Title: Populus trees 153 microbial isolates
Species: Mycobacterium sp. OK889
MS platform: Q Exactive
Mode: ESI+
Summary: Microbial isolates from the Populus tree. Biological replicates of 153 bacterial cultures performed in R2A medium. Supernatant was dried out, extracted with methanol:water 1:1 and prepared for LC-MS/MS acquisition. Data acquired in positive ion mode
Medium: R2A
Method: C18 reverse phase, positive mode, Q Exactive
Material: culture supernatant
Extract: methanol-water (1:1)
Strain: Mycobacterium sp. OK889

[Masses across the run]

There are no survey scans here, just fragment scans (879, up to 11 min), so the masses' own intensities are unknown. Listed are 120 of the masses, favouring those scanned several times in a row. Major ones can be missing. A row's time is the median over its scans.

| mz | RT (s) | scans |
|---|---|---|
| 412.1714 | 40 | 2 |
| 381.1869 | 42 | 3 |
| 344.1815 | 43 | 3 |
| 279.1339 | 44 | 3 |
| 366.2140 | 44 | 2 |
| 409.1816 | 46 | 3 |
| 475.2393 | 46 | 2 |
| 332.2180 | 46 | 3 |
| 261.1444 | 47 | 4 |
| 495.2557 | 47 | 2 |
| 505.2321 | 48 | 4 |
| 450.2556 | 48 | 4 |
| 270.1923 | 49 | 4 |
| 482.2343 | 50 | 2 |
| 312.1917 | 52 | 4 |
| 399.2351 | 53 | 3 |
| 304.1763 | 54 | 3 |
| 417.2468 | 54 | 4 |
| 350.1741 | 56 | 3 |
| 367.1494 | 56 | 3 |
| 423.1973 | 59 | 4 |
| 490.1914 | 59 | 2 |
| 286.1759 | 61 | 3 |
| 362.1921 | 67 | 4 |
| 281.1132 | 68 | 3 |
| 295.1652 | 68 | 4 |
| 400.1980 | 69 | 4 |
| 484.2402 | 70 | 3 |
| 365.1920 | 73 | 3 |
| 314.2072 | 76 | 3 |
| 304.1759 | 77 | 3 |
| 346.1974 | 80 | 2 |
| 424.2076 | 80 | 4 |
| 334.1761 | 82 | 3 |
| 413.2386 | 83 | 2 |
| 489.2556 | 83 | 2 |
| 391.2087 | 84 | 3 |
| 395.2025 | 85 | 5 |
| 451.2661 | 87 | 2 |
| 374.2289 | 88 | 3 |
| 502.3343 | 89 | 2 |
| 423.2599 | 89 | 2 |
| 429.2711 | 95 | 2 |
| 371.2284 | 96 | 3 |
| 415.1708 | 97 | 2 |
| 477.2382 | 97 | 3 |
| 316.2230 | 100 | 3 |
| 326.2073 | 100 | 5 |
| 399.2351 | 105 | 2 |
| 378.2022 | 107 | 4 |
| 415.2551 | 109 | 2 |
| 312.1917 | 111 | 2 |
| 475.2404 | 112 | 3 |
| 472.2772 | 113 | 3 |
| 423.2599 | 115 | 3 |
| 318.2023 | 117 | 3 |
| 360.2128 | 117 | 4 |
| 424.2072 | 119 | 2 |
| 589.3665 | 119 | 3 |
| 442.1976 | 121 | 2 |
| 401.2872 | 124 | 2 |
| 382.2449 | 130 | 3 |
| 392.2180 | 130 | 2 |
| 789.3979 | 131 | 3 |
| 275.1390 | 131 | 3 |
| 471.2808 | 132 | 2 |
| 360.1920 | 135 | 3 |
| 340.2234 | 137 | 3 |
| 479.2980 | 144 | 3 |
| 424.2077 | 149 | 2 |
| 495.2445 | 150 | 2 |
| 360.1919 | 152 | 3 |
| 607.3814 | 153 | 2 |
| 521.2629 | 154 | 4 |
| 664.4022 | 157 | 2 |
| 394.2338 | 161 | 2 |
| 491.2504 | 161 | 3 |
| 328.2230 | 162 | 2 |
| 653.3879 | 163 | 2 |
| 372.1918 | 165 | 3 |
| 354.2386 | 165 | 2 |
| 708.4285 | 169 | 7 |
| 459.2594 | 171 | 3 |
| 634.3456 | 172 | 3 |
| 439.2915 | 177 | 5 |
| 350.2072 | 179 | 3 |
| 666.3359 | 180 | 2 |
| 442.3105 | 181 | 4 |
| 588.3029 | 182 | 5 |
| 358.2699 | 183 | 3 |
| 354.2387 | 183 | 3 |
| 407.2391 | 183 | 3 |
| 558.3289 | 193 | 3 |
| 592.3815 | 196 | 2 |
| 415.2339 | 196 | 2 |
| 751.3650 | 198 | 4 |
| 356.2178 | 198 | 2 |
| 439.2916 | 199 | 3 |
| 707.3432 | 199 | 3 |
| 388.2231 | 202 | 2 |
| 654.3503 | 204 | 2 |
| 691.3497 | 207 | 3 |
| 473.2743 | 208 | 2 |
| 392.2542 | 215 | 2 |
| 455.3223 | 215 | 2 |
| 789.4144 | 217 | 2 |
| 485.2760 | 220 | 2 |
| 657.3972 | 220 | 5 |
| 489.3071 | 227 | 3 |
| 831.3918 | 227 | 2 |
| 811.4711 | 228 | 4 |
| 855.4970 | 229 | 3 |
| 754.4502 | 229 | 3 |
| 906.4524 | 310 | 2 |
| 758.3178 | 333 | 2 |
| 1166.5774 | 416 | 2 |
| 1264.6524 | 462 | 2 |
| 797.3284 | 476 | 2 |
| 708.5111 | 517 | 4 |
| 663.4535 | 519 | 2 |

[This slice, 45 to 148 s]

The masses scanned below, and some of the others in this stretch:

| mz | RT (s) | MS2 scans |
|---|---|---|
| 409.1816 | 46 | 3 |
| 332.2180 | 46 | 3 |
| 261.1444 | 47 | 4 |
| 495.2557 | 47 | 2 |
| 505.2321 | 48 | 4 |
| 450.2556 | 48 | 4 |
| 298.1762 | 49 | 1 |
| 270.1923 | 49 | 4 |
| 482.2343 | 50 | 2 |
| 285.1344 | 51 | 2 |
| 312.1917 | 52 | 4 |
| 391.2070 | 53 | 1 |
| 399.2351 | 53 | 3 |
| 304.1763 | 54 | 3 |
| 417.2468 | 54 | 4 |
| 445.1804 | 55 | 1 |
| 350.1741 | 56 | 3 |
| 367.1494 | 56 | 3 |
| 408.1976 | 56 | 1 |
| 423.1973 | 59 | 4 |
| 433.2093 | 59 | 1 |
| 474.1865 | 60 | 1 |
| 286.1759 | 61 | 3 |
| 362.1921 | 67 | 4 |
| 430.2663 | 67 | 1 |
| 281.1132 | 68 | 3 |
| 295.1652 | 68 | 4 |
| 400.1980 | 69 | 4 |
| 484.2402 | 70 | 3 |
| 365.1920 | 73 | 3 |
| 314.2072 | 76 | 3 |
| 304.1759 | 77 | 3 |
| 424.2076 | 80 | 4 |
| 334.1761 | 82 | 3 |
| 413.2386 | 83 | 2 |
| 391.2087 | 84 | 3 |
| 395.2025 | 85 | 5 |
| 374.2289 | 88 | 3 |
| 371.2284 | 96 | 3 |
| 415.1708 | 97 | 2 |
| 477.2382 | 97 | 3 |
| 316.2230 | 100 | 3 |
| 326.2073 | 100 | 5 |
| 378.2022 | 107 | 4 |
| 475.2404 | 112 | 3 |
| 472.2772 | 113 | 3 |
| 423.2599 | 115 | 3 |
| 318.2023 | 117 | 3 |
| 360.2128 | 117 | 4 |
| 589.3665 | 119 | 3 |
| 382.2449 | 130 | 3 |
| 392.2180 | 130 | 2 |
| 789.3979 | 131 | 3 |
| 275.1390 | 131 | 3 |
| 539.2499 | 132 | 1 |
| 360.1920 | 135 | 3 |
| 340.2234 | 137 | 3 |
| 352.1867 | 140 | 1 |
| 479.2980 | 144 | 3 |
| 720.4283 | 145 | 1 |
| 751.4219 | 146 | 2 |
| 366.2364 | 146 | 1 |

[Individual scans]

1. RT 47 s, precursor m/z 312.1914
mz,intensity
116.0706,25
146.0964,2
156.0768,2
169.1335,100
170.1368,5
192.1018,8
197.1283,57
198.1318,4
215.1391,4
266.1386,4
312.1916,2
Assigned product ions: 197.1283 C10H17N2O2+, 169.1335 C9H17N2O+. [M+H]+ of C15H25N3O4; a weak lead is Pro-Val-Pro, CC(C)C(NC(=O)C1CCCN1)C(=O)N1CCCC1C(=O)O or something close to it. Estimated probability 0.52. Likely class: Carboxylic acids and derivatives.
Ranked candidates for C15H25N3O4 [M+H]+:
  Pro-Val-Pro, CC(C)C(NC(=O)C1CCCN1)C(=O)N1CCCC1C(=O)O 42%
  Val-pro-pro, CC(C)C(N)C(=O)N1CCCC1C(=O)N1CCCC1C(=O)O 11%
  something else 47%

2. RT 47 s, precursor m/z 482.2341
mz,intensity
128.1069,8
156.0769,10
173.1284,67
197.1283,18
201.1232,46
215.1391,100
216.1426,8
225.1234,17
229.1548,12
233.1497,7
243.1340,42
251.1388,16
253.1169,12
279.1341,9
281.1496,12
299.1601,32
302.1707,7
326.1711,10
Fragments: 243.1340 C11H19N2O4+, 215.1391 C10H19N2O3+, 201.1232 C9H17N2O3+, 173.1284 C8H17N2O2+. Ion formula probably C19H36N3O11+. Estimated probability 0.68.

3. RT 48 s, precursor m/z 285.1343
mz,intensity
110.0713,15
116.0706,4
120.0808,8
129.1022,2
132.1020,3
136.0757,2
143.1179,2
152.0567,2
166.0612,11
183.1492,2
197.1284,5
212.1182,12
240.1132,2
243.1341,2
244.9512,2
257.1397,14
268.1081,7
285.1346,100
Losses from the precursor: NH3 to 268.1081, CO to 257.1397, CH3NO to 240.1132. Fragments: 257.1397 C14H17N4O+, 110.0713 C5H8N3+. [M+H]+ of C15H16N4O2; a weak lead is CYCLO(-HIS-PHE), O=C1NC(Cc2cnc[nH]2)C(=O)NC1Cc1ccccc1 or something close to it. Estimated probability 0.62. Likely class: Carboxylic acids and derivatives.

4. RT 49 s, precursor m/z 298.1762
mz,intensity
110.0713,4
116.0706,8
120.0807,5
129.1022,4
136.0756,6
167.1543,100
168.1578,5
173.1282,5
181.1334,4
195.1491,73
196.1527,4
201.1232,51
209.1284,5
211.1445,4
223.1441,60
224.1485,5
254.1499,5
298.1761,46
Losses from the precursor: C2H5NO2 to 223.1441. Ion formula probably C14H24N3O4+. Estimated probability 0.52.

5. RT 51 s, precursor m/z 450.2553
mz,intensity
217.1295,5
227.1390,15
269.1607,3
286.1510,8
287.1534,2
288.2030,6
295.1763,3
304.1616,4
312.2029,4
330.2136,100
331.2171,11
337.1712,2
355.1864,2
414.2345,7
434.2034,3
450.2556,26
No annotation.

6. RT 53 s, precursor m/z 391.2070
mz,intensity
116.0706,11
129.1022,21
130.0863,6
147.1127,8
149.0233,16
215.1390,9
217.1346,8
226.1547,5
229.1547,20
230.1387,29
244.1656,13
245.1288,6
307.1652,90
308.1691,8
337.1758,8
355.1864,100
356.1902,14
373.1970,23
Losses from the precursor: H2O to 373.1970, 2 H2O to 355.1864, C6H10O5 to 229.1547. Ion formula probably C17H31N2O8+. Estimated probability 0.76.

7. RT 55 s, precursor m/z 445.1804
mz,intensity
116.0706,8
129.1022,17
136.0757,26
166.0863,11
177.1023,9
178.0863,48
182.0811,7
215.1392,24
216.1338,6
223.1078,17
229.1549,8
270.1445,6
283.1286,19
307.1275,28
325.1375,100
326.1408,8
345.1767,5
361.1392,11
Losses from the precursor: C6H10O5 to 283.1286. Fragments: 283.1286 C13H19N2O5+, 223.1078 C11H15N2O3+, 215.1392 C10H19N2O3+, 178.0863 C10H12NO2+. C19H29N2O10+; most likely C19H28N2O10 as [M+H]+. No structure assigned. Estimated probability 0.85.

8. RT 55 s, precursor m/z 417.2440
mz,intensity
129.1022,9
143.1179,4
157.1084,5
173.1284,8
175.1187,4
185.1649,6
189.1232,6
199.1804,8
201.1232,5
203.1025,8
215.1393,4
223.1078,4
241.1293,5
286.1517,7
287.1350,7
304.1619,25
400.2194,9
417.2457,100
Fragment formulas: 400.2194 C17H30N5O6+, 304.1619 C11H22N5O5+. C17H33N6O6+; most likely C17H32N6O6 as [M+H]+. No structure assigned. Estimated probability 0.82.

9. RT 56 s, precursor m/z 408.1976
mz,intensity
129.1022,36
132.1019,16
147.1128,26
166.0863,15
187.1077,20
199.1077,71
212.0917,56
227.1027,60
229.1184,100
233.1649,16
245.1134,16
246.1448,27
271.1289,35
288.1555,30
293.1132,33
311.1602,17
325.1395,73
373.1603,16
Losses from the precursor: H2O + NH3 to 373.1603, C6H10O5 to 246.1448. Assigned ions: 325.1395 C15H21N2O6+, 229.1184 C10H17N2O4+, 227.1027 C10H15N2O4+, 199.1077 C9H15N2O3+. C16H30N3O9+; most likely C16H29N3O9 as [M+H]+. No structure assigned. Estimated probability 0.76.

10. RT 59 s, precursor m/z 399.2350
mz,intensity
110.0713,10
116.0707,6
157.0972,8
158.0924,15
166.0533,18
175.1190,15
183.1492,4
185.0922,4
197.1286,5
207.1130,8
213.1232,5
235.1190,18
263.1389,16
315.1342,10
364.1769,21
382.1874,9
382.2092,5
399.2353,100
Losses from the precursor: NH3 to 382.2092. C17H31N6O5+; most likely C17H30N6O5 as [M+H]+. No structure assigned. A better scan would help confirm this. Estimated probability 0.90.

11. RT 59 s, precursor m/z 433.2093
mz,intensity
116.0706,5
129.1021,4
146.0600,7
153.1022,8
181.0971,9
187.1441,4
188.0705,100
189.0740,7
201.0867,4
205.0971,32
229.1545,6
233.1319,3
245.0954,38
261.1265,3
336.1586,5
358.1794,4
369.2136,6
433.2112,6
Ion formula probably C18H33N4O6S+. Estimated probability 0.75.

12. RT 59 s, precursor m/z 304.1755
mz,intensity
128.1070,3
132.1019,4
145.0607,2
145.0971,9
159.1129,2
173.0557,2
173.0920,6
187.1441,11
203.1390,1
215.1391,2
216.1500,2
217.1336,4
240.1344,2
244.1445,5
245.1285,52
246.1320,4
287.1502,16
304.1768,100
Losses from the precursor: NH3 to 287.1502. Fragment formulas: 287.1502 C15H19N4O2+, 245.1285 C14H17N2O2+. [M+H]+ of C15H21N5O2; a weak lead is N=C(N)NCCCC1NC(=O)C(Cc2ccccc2)NC1=O or something close to it. Estimated probability 0.61. Likely class: Carboxylic acids and derivatives.

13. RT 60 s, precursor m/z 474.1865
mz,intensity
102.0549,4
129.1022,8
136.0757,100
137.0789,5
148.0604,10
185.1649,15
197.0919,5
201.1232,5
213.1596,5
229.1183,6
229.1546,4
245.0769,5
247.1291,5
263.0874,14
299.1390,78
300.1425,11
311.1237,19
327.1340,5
Fragment formulas: 311.1237 C14H19N2O6+, 299.1390 C17H19N2O3+, 185.1649 C10H21N2O+. [M+H]+ of C23H27N3O8; a weak lead is Tyr-Tyr-Glu, NC(Cc1ccc(O)cc1)C(=O)NC(Cc1ccc(O)cc1)C(=O)NC(CCC(=O)O)C(=O)O or something close to it. Estimated probability 0.53. Likely class: Polypeptides.

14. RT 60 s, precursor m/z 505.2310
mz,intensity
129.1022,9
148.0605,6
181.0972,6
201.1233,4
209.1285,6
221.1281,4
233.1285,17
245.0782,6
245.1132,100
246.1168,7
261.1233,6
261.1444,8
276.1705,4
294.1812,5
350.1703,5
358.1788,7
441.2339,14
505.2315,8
C21H37N4O8S+; most likely C21H36N4O8S as [M+H]+. No structure assigned. A better scan would help confirm this. Estimated probability 0.73.

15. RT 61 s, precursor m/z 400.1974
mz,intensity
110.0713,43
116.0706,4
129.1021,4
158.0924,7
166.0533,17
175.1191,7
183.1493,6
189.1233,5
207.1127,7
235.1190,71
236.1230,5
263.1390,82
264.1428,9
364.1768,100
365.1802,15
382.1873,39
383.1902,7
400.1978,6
Losses from the precursor: H2O to 382.1873, 2 H2O to 364.1768. [M+H]+ of C20H25N5O4; a weak lead is NC(Cc1cnc[nH]1)C(=O)N1CCCC1C(=O)NC(Cc1ccccc1)C(=O)O or something close to it. Estimated probability 0.62. Likely class: Polypeptides.

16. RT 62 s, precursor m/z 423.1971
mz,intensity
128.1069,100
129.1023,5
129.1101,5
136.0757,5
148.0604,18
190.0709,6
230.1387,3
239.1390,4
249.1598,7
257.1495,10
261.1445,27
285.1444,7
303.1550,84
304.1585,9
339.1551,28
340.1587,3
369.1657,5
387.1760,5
Losses from the precursor: C6H10O5 to 261.1445. Assigned ions: 303.1550 C13H23N2O6+, 128.1069 C7H14NO+. [M+H]+ of C17H30N2O10; a weak lead is N-Fructosyl isoleucylglutamate, CCC(C)C(NCC1(O)OCC(O)C(O)C1O)C(=O)NC(CCC(=O)O)C(=O)O or something close to it. Estimated probability 0.52.

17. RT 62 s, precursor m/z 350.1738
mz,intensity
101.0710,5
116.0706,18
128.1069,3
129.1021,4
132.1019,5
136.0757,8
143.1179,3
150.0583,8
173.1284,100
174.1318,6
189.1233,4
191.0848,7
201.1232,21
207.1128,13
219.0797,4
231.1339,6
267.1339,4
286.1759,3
C14H28N3O5S+; most likely C14H27N3O5S as [M+H]+. No structure assigned. Estimated probability 0.87. Likely class: Carboxylic acids and derivatives.
Ranked candidates for C14H27N3O5S [M+H]+:
  Thr-Val-Met, CSCCC(NC(=O)C(NC(=O)C(N)C(C)O)C(C)C)C(=O)O 15%
  something else 85%

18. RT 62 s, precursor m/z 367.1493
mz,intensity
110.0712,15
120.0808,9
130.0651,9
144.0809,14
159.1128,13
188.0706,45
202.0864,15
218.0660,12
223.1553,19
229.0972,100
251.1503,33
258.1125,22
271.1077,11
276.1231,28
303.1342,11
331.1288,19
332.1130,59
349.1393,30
C17H23N2O7+; most likely C17H22N2O7 as [M+H]+. No structure assigned. Estimated probability 0.98.

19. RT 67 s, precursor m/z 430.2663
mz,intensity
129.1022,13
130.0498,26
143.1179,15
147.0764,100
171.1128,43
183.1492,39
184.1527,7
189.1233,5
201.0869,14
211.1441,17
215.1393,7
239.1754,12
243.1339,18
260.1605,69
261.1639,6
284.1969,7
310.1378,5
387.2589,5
Assigned product ions: 260.1605 C11H22N3O4+, 243.1339 C11H19N2O4+, 183.1492 C10H19N2O+, 171.1128 C8H15N2O2+, 147.0764 C5H11N2O3+, 130.0498 C5H8NO3+. C19H36N5O6+; most likely C19H35N5O6 as [M+H]+. No structure assigned. Estimated probability 0.98.

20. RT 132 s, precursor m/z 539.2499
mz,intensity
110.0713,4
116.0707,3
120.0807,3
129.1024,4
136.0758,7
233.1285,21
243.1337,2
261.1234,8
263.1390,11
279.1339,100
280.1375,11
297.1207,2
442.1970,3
Composition C28H35N4O7+; not identified further. Estimated probability 1.00.

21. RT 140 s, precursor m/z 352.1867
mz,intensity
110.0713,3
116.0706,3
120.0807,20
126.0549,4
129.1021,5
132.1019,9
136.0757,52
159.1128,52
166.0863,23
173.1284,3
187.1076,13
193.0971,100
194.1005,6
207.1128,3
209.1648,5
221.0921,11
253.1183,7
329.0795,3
Peaks explained: 193.0971 C10H13N2O2+, 159.1128 C7H15N2O2+. C17H26N3O5+; most likely C17H25N3O5 as [M+H]+. No structure assigned. Estimated probability 0.95.
Ranked candidates for C17H25N3O5 [M+H]+:
  Gly-Tyr-Ile, CCC(C)C(NC(=O)C(Cc1ccc(O)cc1)NC(=O)CN)C(=O)O 11%
  Gly-Tyr-Leu, CC(C)CC(NC(=O)C(Cc1ccc(O)cc1)NC(=O)CN)C(=O)O 10%
  something else 79%

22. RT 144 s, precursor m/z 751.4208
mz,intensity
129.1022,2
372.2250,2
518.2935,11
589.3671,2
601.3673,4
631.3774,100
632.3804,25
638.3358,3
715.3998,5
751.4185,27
Formula C41H51FN10O3 ([M+H]+), rings plus double bonds: 21. No structure assigned.

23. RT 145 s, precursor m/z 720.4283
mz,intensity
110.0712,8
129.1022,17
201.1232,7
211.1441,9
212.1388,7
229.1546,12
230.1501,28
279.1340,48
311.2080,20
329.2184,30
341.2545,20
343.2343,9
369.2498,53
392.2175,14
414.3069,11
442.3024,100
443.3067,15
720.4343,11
Assigned product ions: 392.2175 C20H30N3O5+, 341.2545 C17H33N4O3+, 329.2184 C15H29N4O4+, 311.2080 C15H27N4O3+, 279.1340 C14H19N2O4+, 230.1501 C10H20N3O3+. C35H58N7O9+; most likely C35H57N7O9 as [M+H]+. No structure assigned. Estimated probability 0.91.

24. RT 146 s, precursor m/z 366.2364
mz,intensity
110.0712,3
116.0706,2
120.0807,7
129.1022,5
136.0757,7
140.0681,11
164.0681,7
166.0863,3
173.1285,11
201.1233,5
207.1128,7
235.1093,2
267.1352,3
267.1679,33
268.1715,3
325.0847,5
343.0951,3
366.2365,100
C17H33N3NaO4+; most likely C17H33N3O4 as [M+Na]+. No structure assigned. Another ion of the same compound would help confirm this. Estimated probability 0.93.

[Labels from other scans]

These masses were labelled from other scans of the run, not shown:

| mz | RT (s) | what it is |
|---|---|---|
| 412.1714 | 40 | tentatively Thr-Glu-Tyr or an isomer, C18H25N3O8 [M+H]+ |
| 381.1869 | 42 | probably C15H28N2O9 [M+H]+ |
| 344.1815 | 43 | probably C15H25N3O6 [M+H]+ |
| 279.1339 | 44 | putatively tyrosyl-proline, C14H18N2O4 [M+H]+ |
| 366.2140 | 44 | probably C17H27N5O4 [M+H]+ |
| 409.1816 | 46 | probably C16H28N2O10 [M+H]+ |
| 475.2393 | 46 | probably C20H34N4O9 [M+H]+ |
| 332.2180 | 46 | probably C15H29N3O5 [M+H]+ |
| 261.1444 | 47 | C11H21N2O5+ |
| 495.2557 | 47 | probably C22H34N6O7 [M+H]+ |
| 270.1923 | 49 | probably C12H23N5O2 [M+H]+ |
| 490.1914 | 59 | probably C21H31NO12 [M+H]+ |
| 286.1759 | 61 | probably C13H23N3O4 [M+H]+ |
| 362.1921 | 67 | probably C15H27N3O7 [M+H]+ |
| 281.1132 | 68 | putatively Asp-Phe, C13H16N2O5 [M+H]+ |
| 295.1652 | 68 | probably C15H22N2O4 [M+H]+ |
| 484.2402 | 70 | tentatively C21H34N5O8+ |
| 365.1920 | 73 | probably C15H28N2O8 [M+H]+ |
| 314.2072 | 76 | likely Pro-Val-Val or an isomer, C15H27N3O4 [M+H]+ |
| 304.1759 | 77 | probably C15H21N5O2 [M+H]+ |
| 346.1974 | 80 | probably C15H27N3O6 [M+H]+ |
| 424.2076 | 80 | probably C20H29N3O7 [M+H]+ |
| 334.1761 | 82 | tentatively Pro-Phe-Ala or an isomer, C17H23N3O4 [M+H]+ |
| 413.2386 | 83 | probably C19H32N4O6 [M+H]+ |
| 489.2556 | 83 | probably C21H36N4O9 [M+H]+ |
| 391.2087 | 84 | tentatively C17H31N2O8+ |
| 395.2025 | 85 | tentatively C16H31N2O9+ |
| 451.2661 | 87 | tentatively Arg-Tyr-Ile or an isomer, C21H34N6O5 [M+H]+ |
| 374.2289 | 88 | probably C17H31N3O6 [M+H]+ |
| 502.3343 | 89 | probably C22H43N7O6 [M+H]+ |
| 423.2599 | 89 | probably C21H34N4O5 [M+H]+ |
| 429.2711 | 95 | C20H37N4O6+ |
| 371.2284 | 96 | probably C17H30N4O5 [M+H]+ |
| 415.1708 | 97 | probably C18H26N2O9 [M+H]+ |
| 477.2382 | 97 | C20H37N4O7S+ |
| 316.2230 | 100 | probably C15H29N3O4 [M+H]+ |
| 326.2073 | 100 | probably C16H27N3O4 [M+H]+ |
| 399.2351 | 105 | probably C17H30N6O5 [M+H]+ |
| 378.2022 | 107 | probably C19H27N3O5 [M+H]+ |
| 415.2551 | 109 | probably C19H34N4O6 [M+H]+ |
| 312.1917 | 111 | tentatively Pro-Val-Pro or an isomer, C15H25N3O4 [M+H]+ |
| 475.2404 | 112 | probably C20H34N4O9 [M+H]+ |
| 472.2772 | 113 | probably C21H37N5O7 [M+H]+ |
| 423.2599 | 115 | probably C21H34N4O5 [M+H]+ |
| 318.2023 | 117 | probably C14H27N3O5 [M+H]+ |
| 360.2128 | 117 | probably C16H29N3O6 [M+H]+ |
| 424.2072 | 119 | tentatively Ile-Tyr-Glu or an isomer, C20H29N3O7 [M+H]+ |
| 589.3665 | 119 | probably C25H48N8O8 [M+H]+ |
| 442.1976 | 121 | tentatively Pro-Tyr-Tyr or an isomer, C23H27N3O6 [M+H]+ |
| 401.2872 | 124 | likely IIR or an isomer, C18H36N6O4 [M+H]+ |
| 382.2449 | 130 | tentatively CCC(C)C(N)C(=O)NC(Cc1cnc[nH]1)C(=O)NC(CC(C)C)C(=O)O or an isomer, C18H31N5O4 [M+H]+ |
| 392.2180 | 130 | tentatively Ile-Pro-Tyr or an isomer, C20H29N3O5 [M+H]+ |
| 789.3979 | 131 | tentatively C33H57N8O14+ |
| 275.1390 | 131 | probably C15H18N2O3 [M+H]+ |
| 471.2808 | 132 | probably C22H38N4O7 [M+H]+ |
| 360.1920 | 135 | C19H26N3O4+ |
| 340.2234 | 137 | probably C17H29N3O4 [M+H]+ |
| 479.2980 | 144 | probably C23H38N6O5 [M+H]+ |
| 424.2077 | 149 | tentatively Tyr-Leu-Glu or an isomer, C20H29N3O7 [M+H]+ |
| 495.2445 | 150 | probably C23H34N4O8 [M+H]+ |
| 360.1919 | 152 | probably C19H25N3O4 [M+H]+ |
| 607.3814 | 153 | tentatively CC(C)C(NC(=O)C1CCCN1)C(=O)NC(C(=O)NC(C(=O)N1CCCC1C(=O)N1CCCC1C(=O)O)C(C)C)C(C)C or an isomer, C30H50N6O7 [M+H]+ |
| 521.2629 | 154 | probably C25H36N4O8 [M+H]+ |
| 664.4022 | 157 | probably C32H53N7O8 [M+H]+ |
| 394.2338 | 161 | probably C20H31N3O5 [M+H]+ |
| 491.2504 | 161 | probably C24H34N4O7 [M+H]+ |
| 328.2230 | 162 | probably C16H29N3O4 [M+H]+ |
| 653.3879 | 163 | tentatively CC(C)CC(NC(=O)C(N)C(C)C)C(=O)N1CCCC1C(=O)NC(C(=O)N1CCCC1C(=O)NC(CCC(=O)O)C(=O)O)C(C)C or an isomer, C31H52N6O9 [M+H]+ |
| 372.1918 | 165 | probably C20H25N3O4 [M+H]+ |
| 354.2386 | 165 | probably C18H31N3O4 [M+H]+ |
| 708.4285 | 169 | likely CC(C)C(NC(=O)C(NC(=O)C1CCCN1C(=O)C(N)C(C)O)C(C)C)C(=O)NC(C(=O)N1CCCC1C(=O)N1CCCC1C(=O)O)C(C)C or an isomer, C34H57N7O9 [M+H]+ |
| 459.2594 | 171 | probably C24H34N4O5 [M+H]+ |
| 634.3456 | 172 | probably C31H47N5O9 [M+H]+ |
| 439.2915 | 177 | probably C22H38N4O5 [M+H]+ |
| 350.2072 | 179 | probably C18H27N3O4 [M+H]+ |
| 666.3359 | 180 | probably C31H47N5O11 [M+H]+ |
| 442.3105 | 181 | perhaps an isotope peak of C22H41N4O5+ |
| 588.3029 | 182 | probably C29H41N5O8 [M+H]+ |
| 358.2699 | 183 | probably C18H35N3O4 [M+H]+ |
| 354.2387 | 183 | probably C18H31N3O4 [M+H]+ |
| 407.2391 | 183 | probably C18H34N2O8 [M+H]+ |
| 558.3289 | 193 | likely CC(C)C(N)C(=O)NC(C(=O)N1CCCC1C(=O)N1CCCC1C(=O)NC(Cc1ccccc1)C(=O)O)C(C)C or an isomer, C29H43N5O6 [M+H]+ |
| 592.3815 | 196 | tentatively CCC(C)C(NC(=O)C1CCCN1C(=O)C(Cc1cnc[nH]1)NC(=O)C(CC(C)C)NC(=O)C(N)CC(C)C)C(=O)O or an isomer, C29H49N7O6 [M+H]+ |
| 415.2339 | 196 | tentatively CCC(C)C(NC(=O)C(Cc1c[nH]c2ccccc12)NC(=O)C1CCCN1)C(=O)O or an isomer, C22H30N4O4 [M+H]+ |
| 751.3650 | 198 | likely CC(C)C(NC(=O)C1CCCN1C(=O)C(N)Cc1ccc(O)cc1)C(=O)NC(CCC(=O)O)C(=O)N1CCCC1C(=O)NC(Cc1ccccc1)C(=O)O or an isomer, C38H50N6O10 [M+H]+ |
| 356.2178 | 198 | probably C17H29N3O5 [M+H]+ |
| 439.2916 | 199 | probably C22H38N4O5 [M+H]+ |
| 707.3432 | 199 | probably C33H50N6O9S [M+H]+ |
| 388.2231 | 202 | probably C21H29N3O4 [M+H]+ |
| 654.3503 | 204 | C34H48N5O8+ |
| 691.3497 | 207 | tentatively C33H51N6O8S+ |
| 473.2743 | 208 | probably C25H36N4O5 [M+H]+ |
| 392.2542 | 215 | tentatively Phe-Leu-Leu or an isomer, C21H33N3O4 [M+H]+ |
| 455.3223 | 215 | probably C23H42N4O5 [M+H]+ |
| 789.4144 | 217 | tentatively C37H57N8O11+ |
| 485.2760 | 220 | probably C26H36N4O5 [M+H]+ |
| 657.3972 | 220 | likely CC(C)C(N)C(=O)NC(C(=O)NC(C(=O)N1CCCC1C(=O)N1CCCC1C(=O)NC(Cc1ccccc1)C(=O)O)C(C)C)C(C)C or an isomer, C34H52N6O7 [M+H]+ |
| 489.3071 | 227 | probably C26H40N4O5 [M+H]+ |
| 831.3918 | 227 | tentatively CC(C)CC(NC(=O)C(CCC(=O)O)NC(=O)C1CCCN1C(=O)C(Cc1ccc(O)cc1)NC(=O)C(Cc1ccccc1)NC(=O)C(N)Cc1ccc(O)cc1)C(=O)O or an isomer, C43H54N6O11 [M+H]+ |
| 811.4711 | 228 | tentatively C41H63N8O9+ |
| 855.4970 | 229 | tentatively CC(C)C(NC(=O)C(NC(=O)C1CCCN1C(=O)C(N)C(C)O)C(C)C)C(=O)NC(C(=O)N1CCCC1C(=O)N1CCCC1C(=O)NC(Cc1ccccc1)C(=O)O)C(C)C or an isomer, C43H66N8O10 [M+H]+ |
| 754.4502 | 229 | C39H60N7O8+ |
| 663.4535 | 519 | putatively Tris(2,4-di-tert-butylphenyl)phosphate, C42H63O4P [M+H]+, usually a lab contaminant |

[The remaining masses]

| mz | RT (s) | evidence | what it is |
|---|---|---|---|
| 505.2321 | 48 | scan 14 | probably C21H36N4O8S [M+H]+ |
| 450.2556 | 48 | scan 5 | no label |
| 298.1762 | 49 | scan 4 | tentatively C14H24N3O4+ |
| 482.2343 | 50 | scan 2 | tentatively C19H36N3O11+ |
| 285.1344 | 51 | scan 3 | tentatively CYCLO(-HIS-PHE) or an isomer, C15H16N4O2 [M+H]+ |
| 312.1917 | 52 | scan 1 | tentatively Pro-Val-Pro or an isomer, C15H25N3O4 [M+H]+ |
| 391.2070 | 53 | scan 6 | tentatively C17H31N2O8+ |
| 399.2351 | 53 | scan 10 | probably C17H30N6O5 [M+H]+ |
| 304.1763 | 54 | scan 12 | tentatively N=C(N)NCCCC1NC(=O)C(Cc2ccccc2)NC1=O or an isomer, C15H21N5O2 [M+H]+ |
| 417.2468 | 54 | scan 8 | probably C17H32N6O6 [M+H]+ |
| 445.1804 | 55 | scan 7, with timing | probably C19H28N2O10 [M+H]+, though it may just be [M+Na]+ of the molecule that gives 423.1973 (tentatively N-Fructosyl isoleucylglutamate or an isomer) |
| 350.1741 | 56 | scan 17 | probably C14H27N3O5S [M+H]+ |
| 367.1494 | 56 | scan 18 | probably C17H22N2O7 [M+H]+ |
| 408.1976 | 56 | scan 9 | probably C16H29N3O9 [M+H]+ |
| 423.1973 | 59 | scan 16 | tentatively N-Fructosyl isoleucylglutamate or an isomer, C17H30N2O10 [M+H]+ |
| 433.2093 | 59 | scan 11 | tentatively C18H33N4O6S+ |
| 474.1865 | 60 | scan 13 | tentatively Tyr-Tyr-Glu or an isomer, C23H27N3O8 [M+H]+ |
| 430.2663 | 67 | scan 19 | probably C19H35N5O6 [M+H]+ |
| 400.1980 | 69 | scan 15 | tentatively NC(Cc1cnc[nH]1)C(=O)N1CCCC1C(=O)NC(Cc1ccccc1)C(=O)O or an isomer, C20H25N5O4 [M+H]+ |
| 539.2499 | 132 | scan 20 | C28H35N4O7+ |
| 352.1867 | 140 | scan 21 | probably C17H25N3O5 [M+H]+ |
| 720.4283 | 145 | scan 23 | probably C35H57N7O9 [M+H]+ |
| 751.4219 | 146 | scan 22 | probably C41H51FN10O3 [M+H]+ |
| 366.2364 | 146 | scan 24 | probably C17H33N3O4 [M+Na]+ |
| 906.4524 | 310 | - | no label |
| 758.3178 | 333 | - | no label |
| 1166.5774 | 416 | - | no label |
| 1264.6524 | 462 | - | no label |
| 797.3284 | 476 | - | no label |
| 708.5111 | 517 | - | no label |